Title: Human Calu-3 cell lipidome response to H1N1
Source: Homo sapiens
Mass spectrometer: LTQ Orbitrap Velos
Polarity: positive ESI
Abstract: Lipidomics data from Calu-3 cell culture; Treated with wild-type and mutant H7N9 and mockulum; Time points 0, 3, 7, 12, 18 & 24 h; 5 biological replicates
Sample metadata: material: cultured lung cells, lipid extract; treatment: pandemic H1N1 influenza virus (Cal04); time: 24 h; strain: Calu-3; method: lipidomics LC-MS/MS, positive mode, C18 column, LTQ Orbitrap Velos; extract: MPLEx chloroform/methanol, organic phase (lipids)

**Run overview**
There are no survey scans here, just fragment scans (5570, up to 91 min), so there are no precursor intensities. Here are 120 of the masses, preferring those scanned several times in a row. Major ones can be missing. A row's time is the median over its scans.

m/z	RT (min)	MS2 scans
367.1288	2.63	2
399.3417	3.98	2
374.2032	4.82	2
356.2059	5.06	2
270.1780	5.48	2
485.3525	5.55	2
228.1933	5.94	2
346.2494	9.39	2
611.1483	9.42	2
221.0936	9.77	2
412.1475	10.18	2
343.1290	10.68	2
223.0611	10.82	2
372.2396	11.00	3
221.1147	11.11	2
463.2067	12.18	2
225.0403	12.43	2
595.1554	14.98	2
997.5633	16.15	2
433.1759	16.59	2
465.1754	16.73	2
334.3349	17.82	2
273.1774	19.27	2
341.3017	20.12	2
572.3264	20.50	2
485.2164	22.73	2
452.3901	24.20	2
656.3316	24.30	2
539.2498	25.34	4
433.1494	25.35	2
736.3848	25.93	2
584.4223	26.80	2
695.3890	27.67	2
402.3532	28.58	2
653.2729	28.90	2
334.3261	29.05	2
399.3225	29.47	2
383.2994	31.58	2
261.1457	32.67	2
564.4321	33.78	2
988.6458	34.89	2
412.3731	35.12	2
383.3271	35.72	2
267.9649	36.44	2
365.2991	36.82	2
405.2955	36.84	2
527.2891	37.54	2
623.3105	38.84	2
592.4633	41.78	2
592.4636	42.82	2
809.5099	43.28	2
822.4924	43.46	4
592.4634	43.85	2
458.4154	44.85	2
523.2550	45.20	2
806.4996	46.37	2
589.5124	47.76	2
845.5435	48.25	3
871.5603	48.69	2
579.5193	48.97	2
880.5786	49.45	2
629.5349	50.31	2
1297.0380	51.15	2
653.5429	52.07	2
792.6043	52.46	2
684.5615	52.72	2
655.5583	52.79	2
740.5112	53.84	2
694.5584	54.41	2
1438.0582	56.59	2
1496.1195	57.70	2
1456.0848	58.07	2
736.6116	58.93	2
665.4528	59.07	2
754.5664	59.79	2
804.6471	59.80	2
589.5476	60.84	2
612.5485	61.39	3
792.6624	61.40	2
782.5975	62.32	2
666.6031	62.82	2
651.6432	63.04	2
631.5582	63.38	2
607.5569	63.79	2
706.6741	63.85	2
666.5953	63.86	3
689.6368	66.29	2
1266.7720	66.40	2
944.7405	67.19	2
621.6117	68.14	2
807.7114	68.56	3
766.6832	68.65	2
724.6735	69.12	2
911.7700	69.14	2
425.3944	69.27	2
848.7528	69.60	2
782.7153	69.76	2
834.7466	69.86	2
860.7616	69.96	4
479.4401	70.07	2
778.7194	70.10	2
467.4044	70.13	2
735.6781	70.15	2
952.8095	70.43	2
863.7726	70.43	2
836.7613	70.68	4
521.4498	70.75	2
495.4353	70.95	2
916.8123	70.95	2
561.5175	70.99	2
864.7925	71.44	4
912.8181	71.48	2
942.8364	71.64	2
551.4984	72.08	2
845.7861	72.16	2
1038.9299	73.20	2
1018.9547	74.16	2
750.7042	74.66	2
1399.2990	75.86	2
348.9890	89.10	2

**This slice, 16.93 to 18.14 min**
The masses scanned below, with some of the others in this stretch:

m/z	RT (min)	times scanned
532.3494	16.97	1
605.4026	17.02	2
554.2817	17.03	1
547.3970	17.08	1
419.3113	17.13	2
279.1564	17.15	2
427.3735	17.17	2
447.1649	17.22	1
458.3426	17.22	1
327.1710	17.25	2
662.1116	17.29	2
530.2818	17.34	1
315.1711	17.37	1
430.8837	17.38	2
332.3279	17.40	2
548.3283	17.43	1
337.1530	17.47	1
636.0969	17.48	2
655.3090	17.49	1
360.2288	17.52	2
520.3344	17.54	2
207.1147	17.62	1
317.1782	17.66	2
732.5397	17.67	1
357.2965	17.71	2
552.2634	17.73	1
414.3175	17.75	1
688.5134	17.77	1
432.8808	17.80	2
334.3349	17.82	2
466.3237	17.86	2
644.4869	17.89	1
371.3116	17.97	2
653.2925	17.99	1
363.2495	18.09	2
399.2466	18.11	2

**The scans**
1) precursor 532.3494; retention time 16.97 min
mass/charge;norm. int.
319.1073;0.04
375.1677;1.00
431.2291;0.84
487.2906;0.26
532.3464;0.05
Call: Ranked ion formulas (unconfirmed): C31H51NO4P+ 0.68. If right, neutral C31H50NO4P, [M+H]+. Under C31H51NO4P+: assigned product ions: 487.2906 C29H44O4P+, 431.2291 C25H36O4P+, 375.1677 C21H28O4P+. Mass differences fit C2H7N to 487.2906.

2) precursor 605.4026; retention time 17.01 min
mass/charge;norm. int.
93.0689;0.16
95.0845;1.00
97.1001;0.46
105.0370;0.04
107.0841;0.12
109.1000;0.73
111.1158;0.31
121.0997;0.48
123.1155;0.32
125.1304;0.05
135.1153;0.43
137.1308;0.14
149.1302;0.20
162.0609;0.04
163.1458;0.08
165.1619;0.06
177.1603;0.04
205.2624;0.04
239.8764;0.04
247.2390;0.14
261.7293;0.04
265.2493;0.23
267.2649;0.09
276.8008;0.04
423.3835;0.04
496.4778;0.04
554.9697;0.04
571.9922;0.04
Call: Ranked ion formulas (unconfirmed): C32H61O8S+ 0.39. Small ions: 165.1619 C12H21+, 137.1308 C10H17+, 135.1153 C10H15+, 123.1155 C9H15+, 121.0997 C9H13+, 111.1158 C8H15+, 109.1000 C8H13+, 107.0841 C8H11+, 97.1001 C7H13+, 95.0845 C7H11+, 93.0689 C7H9+.

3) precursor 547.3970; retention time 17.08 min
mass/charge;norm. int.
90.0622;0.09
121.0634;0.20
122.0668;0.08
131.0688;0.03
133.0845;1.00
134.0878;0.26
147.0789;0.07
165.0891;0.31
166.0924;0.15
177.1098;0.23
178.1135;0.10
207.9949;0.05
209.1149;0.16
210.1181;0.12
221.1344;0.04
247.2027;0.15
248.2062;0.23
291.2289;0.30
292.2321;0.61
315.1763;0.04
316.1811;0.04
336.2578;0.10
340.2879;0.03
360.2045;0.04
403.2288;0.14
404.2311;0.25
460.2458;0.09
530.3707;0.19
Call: Mass differences fit NH3 to 530.3707. Small ions: 165.0891 C10H13O2+, 133.0845 C6H13O3+, 121.0634 C8H9O+.

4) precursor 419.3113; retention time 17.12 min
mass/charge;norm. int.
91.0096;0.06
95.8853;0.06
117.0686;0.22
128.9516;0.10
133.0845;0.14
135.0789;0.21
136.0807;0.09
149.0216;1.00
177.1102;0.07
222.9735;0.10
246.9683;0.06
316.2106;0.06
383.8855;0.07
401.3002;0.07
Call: Tentative composition C26H43O4+.
Annotated peaks:
117.0686 C9H9+
135.0789 C9H11O+
149.0216 C8H5O3+
401.3002 C26H41O3+ loss of H2O

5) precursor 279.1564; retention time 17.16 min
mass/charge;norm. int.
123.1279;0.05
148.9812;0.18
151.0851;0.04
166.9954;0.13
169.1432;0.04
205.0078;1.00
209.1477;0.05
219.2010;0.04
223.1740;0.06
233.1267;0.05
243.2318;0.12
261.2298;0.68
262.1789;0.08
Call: The ion is C16H23O4+. This scan alone may not settle the call. Some main peaks are unassigned, so the spectrum may be mixed.

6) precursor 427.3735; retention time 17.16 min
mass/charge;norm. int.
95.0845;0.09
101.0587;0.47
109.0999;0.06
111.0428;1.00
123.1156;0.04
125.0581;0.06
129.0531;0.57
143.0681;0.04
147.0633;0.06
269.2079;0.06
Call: Likely formula C26H50O4 ([M+H]+, ion C26H51O4+). Likely class: Fatty Acyls.
Annotated peaks:
95.0845 C7H11+
101.0587 C5H9O2+
109.0999 C8H13+
111.0428 C6H7O2+
123.1156 C9H15+
125.0581 C7H9O2+
129.0531 C6H9O3+
147.0633 C6H11O4+
269.2079 C16H29O3+
Possible structures for C26H50O4 [M+H]+ (probability):
bis(8-methylnonyl) hexanedioate, CC(C)CCCCCCCOC(=O)CCCCC(=O)OCCCCCCCC(C)C: 0.21
didecyl hexanedioate, CCCCCCCCCCOC(=O)CCCCC(=O)OCCCCCCCCCC: 0.08
bis(5-methyl-2-propan-2-ylhexyl) hexanedioate, CC(C)CCC(COC(=O)CCCCC(=O)OCC(CCC(C)C)C(C)C)C(C)C: 0.03
other: 0.68

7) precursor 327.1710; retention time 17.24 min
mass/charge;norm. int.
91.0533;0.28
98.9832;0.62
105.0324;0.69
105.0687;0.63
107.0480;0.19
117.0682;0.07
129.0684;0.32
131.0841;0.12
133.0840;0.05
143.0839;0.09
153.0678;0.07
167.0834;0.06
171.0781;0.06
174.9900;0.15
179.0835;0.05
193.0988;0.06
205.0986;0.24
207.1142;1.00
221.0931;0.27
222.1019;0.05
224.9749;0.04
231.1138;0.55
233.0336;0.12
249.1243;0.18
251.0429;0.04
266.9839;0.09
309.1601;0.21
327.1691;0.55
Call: Tentative composition C24H23O+.
Annotated peaks:
91.0533 C7H7+
105.0324 C7H5O+
105.0687 C8H9+
107.0480 C7H7O+
117.0682 C9H9+
129.0684 C10H9+
131.0841 C10H11+
143.0839 C11H11+
153.0678 C12H9+
167.0834 C13H11+
171.0781 C12H11O+
179.0835 C14H11+
193.0988 C15H13+
205.0986 C16H13+
207.1142 C16H15+
221.0931 C16H13O+
231.1138 C18H15+ loss of C6H8O
249.1243 C18H17O+ loss of C6H6
309.1601 C24H21+ loss of H2O
327.1691 C24H23O+ (precursor)

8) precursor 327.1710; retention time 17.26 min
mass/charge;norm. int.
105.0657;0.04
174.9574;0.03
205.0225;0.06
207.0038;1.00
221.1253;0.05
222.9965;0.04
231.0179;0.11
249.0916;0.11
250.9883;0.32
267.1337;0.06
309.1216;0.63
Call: Tentative composition C24H23O+. This scan alone may not settle the call. Some main peaks are unassigned, so the spectrum may be mixed.

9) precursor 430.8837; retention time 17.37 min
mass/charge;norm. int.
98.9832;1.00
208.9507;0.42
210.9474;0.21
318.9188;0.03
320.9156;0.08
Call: Likely inorganic or metal-containing ion.

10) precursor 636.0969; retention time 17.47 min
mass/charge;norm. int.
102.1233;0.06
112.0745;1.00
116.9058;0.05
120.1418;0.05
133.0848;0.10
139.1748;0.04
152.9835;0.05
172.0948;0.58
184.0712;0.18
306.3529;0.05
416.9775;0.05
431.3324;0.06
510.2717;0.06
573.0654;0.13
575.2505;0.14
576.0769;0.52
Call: Ranked ion formulas (unconfirmed): C22H31NNaO15S2+ 0.12. Small ions: 172.0948 C8H14NO3+, 133.0848 C6H13O3+, 112.0745 C6H10NO+.

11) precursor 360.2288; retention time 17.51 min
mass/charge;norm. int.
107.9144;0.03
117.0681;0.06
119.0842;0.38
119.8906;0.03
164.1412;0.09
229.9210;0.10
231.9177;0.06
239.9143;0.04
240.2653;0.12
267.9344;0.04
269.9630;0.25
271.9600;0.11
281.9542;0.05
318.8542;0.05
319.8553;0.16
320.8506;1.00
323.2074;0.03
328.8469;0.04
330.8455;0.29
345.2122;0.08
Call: Small ions: 164.1412 C11H18N+, 119.0842 C9H11+.

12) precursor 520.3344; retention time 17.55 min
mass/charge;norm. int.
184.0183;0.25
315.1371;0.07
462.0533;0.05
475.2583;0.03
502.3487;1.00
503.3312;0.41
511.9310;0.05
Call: The ion is C26H51NO7P+. This scan alone may not settle the call. Some main peaks are unassigned, so the spectrum may be mixed.

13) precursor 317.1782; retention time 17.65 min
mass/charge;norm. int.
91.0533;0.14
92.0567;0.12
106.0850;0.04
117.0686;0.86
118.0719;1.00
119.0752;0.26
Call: Small ions: 117.0686 C9H9+, 91.0533 C7H7+.

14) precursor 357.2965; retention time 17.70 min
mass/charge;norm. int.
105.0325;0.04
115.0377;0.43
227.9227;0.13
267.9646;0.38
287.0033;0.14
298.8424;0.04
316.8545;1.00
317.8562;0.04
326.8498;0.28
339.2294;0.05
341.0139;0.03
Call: Tentative composition C21H41O4+. Some main peaks are unassigned, so the spectrum may be mixed.

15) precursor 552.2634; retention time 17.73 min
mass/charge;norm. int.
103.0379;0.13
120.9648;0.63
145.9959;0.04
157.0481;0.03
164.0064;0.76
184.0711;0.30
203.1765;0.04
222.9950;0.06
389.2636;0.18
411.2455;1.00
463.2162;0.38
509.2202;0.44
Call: The ion is C26H44NNaO8P+.
Annotated peaks:
103.0379 C4H7O3+
145.9959 C2H6NNaO3P+
164.0064 C2H8NNaO4P+
203.1765 C15H23+
222.9950 C4H9NaO7P+
389.2636 C24H37O4+
411.2455 C24H36NaO4+
463.2162 C23H37NaO6P+ loss of C3H7NO2

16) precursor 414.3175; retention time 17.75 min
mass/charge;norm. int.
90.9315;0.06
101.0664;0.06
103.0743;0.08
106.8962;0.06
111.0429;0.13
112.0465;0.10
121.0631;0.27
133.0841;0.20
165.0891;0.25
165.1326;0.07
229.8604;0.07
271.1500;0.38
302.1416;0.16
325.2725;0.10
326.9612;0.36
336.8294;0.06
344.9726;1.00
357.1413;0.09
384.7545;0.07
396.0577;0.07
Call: Small ions: 133.0841 C6H13O3+, 121.0631 C8H9O+, 111.0429 C6H7O2+, 103.0743 C5H11O2+.

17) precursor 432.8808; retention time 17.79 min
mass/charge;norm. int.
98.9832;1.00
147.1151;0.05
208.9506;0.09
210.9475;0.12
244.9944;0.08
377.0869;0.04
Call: Likely inorganic or metal-containing ion.

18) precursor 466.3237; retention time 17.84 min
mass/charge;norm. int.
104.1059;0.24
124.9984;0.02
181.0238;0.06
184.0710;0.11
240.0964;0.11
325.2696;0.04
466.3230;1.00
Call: Likely formula C23H48NO6P ([M+H]+, ion C23H49NO6P+). Likely class: Glycerophospholipids.
Annotated peaks:
104.1059 C5H14NO+
124.9984 C2H6O4P+
181.0238 C5H10O5P+
184.0710 C5H15NO4P+
240.0964 C8H19NO5P+
325.2696 C20H37O3+
466.3230 C23H49NO6P+ (precursor)

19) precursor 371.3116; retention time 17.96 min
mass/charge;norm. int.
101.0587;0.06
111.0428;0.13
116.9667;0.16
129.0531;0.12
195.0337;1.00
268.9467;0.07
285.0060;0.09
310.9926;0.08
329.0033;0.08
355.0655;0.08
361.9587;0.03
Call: The ion is C22H43O4+. Some main peaks are unassigned, so the spectrum may be mixed.

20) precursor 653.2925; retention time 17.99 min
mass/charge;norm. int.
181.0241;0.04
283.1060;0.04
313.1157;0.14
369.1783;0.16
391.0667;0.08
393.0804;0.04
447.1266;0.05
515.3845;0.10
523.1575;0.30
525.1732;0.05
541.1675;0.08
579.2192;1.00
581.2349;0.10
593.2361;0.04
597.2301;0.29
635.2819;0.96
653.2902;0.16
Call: Ranked ion formulas (unconfirmed): C40H42N2NaO5+ 0.22. Mass differences fit H2O to 635.2819, C4H8 to 597.2301.

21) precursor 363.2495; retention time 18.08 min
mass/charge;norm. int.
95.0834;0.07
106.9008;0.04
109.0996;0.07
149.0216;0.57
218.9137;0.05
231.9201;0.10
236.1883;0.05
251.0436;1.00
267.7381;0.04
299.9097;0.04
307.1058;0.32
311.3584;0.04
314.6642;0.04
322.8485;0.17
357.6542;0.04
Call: The ion is C22H35O4+. This scan alone may not settle the call. Some main peaks are unassigned, so the spectrum may be mixed.

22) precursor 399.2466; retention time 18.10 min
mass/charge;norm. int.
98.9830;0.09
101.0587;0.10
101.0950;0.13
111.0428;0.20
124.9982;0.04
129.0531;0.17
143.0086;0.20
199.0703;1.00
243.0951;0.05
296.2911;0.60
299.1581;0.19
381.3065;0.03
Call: [M+H]+ of C18H39O7P; probably Tri(butoxyethyl)phosphate, CCCCOCCOP(=O)(OCCOCCCC)OCCOCCCC or a near isomer.
Annotated peaks:
98.9830 H4O4P+
101.0587 C5H9O2+
101.0950 C6H13O+
111.0428 C6H7O2+
129.0531 C6H9O3+
143.0086 C2H8O5P+
199.0703 C6H16O5P+
299.1581 C12H28O6P+
Possible structures for C18H39O7P [M+H]+ (probability):
Tri(butoxyethyl)phosphate, CCCCOCCOP(=O)(OCCOCCCC)OCCOCCCC: 0.44
other: 0.56

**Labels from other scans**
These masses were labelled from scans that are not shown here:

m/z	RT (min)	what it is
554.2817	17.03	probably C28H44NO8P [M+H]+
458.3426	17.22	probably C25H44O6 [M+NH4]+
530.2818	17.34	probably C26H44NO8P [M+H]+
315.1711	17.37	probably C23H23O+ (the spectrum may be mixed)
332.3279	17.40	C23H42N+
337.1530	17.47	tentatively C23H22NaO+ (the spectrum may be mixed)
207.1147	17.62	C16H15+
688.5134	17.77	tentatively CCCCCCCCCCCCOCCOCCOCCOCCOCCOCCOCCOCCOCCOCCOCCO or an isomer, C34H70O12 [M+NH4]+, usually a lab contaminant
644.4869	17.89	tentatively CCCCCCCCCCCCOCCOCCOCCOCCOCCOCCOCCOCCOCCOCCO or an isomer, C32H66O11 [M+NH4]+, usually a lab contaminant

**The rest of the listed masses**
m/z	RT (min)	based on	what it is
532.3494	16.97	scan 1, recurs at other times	not assigned (perhaps background, or a peak's tail)
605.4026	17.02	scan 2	not assigned
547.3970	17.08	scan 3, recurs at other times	not assigned (perhaps background, or a peak's tail)
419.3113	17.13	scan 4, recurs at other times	tentatively C26H43O4+ (perhaps background, or a peak's tail)
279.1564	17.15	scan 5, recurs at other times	probably C16H23O4+ (the spectrum may be mixed) (perhaps background, or a peak's tail)
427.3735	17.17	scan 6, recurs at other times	probably C26H50O4 [M+H]+ (perhaps background, or a peak's tail)
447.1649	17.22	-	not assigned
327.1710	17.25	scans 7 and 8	tentatively C24H23O+
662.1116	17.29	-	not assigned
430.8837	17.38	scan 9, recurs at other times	probably an inorganic or metal-containing ion (perhaps background, or a peak's tail)
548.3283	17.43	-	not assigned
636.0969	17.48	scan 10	not assigned
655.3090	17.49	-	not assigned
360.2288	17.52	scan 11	not assigned
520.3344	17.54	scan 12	probably C26H51NO7P+ (the spectrum may be mixed)
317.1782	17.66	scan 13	not assigned
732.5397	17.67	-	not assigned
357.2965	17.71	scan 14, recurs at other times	tentatively C21H41O4+ (the spectrum may be mixed) (perhaps background, or a peak's tail)
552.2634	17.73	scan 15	C26H44NNaO8P+
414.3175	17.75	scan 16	not assigned
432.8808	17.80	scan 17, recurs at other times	probably an inorganic or metal-containing ion (perhaps background, or a peak's tail)
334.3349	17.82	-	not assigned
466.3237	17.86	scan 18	probably C23H48NO6P [M+H]+
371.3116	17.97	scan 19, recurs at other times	probably C22H43O4+ (the spectrum may be mixed) (perhaps background, or a peak's tail)
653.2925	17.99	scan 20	not assigned
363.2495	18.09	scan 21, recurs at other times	probably C22H35O4+ (the spectrum may be mixed) (perhaps background, or a peak's tail)
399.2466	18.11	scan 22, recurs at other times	likely Tri(butoxyethyl)phosphate or an isomer, C18H39O7P [M+H]+, usually a lab contaminant (perhaps background, or a peak's tail)